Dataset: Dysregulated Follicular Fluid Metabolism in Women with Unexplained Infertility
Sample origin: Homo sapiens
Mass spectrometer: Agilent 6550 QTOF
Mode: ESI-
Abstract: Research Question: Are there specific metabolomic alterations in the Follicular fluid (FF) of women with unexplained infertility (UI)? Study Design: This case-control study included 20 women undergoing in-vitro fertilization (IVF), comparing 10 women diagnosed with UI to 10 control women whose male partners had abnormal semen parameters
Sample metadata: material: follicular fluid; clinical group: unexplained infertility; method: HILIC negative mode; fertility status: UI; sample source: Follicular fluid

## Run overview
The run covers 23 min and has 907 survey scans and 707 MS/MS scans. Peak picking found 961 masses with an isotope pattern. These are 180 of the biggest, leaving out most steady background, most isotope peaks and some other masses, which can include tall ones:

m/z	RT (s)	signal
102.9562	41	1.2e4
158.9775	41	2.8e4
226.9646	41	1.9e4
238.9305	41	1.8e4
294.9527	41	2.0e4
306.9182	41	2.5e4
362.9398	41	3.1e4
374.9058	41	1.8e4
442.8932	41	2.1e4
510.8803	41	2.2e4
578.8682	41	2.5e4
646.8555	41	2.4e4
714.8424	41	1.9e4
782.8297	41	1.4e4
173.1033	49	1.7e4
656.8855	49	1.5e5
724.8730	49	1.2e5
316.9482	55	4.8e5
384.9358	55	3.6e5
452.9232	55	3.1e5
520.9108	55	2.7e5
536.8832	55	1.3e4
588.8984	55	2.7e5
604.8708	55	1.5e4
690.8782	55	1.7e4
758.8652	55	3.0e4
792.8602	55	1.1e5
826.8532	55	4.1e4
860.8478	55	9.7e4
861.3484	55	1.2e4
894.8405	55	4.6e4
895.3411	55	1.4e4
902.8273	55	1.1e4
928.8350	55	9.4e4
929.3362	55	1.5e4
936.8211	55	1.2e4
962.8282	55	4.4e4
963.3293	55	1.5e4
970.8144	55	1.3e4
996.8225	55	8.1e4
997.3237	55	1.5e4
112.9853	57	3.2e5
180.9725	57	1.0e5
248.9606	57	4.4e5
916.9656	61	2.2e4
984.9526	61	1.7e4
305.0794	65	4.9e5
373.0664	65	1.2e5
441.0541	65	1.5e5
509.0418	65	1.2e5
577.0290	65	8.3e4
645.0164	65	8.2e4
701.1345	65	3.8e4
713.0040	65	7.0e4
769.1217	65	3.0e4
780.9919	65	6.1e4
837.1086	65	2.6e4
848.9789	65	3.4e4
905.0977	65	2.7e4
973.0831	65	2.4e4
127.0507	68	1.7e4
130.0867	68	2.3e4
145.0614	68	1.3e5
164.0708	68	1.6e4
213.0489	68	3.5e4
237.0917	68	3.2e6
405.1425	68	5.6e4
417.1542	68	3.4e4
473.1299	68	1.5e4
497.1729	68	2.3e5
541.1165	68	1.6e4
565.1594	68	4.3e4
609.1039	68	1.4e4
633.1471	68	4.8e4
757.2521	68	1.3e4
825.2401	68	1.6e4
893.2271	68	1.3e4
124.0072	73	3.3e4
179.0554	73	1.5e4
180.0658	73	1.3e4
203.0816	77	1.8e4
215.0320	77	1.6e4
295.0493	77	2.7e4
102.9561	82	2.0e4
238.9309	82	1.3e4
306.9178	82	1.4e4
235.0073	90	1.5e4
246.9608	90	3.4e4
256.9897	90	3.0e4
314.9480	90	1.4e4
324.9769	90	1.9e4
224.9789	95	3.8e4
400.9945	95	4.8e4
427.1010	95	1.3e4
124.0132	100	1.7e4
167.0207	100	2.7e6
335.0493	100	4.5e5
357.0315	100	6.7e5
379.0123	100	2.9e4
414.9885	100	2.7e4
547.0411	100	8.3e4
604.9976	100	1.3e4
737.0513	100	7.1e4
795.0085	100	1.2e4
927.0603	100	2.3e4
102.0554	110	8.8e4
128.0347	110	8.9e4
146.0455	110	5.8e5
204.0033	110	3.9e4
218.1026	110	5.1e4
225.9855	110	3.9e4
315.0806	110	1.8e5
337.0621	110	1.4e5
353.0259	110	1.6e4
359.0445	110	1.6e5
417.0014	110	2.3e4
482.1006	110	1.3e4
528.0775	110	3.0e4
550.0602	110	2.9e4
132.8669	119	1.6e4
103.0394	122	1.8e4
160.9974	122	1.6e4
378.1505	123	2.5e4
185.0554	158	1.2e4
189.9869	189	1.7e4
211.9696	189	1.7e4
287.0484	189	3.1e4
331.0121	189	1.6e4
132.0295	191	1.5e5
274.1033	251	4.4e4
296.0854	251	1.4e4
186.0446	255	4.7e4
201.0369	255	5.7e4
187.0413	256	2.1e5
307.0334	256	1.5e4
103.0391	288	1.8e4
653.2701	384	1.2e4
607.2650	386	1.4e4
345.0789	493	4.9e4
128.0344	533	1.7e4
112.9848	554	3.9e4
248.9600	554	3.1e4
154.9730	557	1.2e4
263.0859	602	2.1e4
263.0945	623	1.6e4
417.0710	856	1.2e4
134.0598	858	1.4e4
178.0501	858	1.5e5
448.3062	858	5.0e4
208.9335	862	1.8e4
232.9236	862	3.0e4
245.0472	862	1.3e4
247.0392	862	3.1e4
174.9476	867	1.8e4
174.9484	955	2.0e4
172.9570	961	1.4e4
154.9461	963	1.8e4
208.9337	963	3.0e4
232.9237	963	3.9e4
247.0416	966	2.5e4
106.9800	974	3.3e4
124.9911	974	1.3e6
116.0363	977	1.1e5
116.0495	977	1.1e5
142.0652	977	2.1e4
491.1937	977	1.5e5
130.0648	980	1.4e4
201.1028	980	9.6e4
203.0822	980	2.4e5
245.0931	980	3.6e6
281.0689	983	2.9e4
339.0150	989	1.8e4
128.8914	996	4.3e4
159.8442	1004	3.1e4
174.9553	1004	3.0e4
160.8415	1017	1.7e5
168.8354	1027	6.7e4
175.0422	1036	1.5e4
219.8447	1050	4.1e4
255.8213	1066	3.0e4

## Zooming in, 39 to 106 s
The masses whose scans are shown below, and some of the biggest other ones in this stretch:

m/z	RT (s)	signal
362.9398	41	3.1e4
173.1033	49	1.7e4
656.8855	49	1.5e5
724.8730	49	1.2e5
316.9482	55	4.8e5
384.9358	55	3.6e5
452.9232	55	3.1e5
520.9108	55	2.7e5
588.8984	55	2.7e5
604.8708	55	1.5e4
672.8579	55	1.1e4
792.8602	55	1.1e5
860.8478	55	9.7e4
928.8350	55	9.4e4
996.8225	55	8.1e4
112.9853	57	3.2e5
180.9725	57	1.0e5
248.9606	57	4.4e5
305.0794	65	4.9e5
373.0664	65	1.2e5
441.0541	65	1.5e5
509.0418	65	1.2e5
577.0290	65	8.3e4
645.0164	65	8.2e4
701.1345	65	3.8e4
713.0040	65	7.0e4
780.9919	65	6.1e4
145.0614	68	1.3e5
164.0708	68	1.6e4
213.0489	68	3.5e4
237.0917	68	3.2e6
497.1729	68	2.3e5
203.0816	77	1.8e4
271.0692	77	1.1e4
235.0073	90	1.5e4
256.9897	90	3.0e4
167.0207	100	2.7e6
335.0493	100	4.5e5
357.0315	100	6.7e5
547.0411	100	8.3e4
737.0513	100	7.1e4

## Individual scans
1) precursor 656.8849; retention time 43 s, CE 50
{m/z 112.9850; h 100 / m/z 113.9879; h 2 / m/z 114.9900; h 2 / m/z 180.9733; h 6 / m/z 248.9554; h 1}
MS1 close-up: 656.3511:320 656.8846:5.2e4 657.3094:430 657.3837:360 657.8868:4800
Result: Likely inorganic or metal-containing ion.

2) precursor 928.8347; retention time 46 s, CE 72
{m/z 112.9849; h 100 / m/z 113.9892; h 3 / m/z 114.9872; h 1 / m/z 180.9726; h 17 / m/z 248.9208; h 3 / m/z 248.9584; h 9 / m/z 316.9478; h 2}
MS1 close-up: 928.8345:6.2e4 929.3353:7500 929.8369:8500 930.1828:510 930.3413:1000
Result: Probably not a sample metabolite as such: salt cluster ion, C14H10O24F6Na11-.

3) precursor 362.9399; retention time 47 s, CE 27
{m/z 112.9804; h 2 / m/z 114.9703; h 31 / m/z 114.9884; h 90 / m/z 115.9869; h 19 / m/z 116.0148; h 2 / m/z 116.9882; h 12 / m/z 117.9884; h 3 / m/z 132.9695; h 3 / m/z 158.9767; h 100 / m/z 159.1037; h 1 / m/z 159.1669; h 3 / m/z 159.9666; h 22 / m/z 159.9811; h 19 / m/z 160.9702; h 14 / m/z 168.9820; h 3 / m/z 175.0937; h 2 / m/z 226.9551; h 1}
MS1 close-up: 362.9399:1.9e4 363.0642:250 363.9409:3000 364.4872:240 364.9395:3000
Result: Likely inorganic or metal-containing ion.

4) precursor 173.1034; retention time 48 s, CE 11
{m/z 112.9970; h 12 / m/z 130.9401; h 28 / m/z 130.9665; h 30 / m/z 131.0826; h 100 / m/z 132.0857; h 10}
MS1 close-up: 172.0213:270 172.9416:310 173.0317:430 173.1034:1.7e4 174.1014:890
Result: Best ion formula, uncertain: C6H13N4O2-. A better scan would help confirm this.

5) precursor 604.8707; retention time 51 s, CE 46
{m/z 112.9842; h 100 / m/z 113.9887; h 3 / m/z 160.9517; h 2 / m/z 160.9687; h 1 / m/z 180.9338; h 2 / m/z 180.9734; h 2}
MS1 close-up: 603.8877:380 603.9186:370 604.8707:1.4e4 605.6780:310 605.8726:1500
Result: Probably not a sample metabolite as such: salt cluster ion, C9H9O18Na7K-.

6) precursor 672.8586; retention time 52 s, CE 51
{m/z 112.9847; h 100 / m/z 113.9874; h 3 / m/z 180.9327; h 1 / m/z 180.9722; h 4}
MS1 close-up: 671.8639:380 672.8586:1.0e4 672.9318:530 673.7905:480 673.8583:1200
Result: Likely inorganic or metal-containing ion. A better scan would help confirm this.

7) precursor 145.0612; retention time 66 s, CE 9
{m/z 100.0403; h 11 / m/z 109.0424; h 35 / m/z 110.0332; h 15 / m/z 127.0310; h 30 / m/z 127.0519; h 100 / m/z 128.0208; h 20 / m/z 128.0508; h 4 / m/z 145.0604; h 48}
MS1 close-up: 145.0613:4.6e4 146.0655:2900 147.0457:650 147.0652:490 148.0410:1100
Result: Ion formula C5H9N2O3-; adduct and structure open. A better scan would help confirm this.

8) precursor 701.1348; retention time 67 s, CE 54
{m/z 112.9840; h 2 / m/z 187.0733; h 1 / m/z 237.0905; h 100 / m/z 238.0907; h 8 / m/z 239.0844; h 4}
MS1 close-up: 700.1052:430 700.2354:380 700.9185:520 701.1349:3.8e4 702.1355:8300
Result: C24H28F3N4O17- fits the precursor's mass; [M-H]- of C24H29F3N4O17. Structure not assigned.
Annotated peaks:
m/z 238.0907 C8H16NO7-

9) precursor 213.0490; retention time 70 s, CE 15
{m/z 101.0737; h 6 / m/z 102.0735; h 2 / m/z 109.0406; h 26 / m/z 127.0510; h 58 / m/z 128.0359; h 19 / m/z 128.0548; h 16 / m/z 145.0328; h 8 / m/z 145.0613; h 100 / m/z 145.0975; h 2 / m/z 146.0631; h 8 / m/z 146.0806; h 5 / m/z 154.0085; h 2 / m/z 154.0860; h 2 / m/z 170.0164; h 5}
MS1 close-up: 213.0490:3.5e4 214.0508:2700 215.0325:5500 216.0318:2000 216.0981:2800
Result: Elutes with scan 7, and together they fit one molecule, C5H10N2O3, as [M-H]- there and [M-H+HCOONa]- here. The ion is then C6H10N2NaO5-.
Annotated peaks:
m/z 109.0406 C5H5N2O-
m/z 127.0510 C5H7N2O2- (loss of CH3NaO3)
m/z 145.0613 C5H9N2O3- (loss of CHNaO2)

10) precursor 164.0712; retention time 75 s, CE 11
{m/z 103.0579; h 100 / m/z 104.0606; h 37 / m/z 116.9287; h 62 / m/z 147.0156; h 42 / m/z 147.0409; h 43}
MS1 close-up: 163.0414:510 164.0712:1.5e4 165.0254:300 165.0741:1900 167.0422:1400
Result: Likely formula C9H11NO2 ([M-H]-, ion C9H10NO2-). Some main peaks are unassigned, so the spectrum may be mixed.

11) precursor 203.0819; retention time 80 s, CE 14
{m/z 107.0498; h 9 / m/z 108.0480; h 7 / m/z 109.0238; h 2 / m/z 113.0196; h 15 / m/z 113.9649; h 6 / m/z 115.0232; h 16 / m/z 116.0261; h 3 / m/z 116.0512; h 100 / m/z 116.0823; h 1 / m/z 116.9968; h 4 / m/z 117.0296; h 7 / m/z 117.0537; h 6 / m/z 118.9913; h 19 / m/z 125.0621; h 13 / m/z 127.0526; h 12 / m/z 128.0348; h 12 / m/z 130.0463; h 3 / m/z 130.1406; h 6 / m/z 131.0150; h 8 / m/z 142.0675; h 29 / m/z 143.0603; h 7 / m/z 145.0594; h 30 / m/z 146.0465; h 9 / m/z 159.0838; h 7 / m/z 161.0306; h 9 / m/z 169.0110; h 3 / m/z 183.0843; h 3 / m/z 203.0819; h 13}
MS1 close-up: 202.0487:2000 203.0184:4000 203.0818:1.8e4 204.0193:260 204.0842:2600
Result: Likely formula C11H12N2O2 ([M-H]-, ion C11H11N2O2-).

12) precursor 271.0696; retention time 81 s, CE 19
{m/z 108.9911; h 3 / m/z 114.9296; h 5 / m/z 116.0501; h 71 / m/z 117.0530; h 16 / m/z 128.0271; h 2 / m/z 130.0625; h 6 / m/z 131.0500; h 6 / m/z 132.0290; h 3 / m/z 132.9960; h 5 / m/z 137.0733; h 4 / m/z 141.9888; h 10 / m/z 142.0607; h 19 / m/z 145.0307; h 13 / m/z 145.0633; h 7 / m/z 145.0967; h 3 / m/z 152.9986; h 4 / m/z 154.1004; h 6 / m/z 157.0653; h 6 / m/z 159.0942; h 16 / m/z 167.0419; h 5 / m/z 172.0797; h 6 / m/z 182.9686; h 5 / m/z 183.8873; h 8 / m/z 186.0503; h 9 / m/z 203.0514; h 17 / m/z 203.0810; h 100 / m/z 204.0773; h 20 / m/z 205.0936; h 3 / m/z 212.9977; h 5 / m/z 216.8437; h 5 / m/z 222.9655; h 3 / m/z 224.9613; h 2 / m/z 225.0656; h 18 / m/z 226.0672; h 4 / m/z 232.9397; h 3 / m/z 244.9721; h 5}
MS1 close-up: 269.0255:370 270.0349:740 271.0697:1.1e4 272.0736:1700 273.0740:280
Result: Comes out with scan 11, and together they fit one molecule, C11H12N2O2, as [M-H]- there and [M-H+HCOONa]- here. That would make the ion C12H12N2NaO4-.
Annotated peaks:
m/z 116.0501 C8H6N-
m/z 130.0625 C7H9NNa-
m/z 131.0500 C9H7O-
m/z 145.0633 C8H10NaO-
m/z 157.0653 C11H9O-
m/z 167.0419 C5H8N2NaO3-
m/z 203.0810 C11H11N2O2- (loss of CHNaO2)
m/z 204.0773 C12H12O3-•

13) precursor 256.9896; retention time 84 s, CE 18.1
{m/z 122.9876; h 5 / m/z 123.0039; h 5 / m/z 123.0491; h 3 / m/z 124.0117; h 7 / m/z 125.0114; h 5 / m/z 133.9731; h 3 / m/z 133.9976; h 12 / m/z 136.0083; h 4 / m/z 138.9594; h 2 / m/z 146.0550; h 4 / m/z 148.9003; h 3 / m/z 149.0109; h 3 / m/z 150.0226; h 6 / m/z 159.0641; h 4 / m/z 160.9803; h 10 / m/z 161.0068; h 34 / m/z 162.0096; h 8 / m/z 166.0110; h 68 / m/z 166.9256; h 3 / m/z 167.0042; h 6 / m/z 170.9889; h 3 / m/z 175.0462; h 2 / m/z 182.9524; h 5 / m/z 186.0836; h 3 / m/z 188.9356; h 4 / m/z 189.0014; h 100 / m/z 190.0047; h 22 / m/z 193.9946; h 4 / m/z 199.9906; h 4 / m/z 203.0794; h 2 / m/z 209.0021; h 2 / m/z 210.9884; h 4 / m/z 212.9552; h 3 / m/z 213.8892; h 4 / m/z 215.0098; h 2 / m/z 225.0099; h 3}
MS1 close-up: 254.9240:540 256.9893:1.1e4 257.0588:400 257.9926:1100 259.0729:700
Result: Likely inorganic or metal-containing ion. A better scan would help confirm this.

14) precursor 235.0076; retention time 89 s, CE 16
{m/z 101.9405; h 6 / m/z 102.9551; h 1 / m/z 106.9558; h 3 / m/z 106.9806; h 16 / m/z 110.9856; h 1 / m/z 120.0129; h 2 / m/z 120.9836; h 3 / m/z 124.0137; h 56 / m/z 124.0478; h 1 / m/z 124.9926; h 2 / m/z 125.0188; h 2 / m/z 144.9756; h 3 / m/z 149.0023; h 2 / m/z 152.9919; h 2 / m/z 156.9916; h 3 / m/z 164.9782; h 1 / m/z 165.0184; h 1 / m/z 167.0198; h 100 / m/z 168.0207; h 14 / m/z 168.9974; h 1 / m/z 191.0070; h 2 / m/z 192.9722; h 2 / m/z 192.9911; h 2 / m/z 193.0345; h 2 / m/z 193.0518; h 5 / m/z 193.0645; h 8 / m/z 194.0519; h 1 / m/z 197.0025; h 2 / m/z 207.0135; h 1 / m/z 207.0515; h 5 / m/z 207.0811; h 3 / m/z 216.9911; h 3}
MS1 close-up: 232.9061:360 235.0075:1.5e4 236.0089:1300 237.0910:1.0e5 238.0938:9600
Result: Ion formula C6H4N4NaO5-; adduct and structure open. Another ion of the same compound would help confirm this.
Annotated peaks:
m/z 124.0137 C4H2N3O2-
m/z 167.0198 C5H3N4O3- (loss of CHNaO2)

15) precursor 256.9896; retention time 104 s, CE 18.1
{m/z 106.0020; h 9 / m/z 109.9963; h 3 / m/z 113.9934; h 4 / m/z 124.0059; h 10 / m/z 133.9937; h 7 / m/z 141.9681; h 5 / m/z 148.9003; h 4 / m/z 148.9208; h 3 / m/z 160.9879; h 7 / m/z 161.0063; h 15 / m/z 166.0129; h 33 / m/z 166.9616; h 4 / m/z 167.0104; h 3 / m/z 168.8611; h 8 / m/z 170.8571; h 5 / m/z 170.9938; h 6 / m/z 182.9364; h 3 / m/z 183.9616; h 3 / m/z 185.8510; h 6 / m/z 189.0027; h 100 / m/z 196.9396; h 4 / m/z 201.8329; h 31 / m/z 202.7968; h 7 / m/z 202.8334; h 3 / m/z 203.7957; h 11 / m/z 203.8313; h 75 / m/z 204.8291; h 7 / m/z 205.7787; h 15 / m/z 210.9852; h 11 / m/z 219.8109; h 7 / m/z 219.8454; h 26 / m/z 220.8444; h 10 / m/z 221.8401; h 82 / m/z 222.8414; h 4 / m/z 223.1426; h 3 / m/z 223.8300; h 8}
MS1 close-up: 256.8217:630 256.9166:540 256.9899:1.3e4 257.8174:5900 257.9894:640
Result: Likely inorganic or metal-containing ion.

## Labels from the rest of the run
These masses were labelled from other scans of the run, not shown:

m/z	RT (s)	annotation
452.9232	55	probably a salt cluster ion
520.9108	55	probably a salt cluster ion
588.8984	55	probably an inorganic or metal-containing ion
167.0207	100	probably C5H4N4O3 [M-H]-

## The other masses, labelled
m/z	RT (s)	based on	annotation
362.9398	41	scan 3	probably an inorganic or metal-containing ion
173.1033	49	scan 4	tentatively C6H13N4O2-
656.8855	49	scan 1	probably an inorganic or metal-containing ion
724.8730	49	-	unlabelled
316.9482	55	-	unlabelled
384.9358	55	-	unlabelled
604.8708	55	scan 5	probably a salt cluster ion
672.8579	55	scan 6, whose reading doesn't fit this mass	unlabelled
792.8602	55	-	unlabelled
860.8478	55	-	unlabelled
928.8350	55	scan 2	probably a salt cluster ion
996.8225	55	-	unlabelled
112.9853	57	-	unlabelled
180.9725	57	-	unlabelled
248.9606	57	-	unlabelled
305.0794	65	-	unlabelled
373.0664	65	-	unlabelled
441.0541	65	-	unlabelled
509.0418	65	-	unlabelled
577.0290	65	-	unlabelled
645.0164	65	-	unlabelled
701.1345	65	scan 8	probably C24H29F3N4O17 [M-H]-
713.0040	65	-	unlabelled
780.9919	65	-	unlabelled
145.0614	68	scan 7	probably C5H9N2O3-
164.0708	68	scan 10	probably C9H11NO2 [M-H]- (the spectrum may be mixed)
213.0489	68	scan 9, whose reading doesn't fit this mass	unlabelled
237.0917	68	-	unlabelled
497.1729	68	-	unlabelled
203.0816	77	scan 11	probably C11H12N2O2 [M-H]-
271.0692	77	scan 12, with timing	probably [M-H+HCOONa]- of the molecule that gives 203.0816 (C11H12N2O2)
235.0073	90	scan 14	probably C6H4N4NaO5-
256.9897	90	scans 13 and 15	probably an inorganic or metal-containing ion
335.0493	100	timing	probably [2M-H]- of the molecule that gives 167.0207 (C5H4N4O3)
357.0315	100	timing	probably [2M+Na-2H]- of the molecule that gives 167.0207 (C5H4N4O3)
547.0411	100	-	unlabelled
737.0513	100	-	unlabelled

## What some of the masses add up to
- At 77 s, 2 masses probably come from one molecule, C11H12N2O2: 203.0816 [M-H]- and 271.0692 [M-H+HCOONa]-.
- At 100 s, 3 masses probably come from one molecule, C5H4N4O3: 167.0207 [M-H]-, 335.0493 [2M-H]- and 357.0315 [2M+Na-2H]-.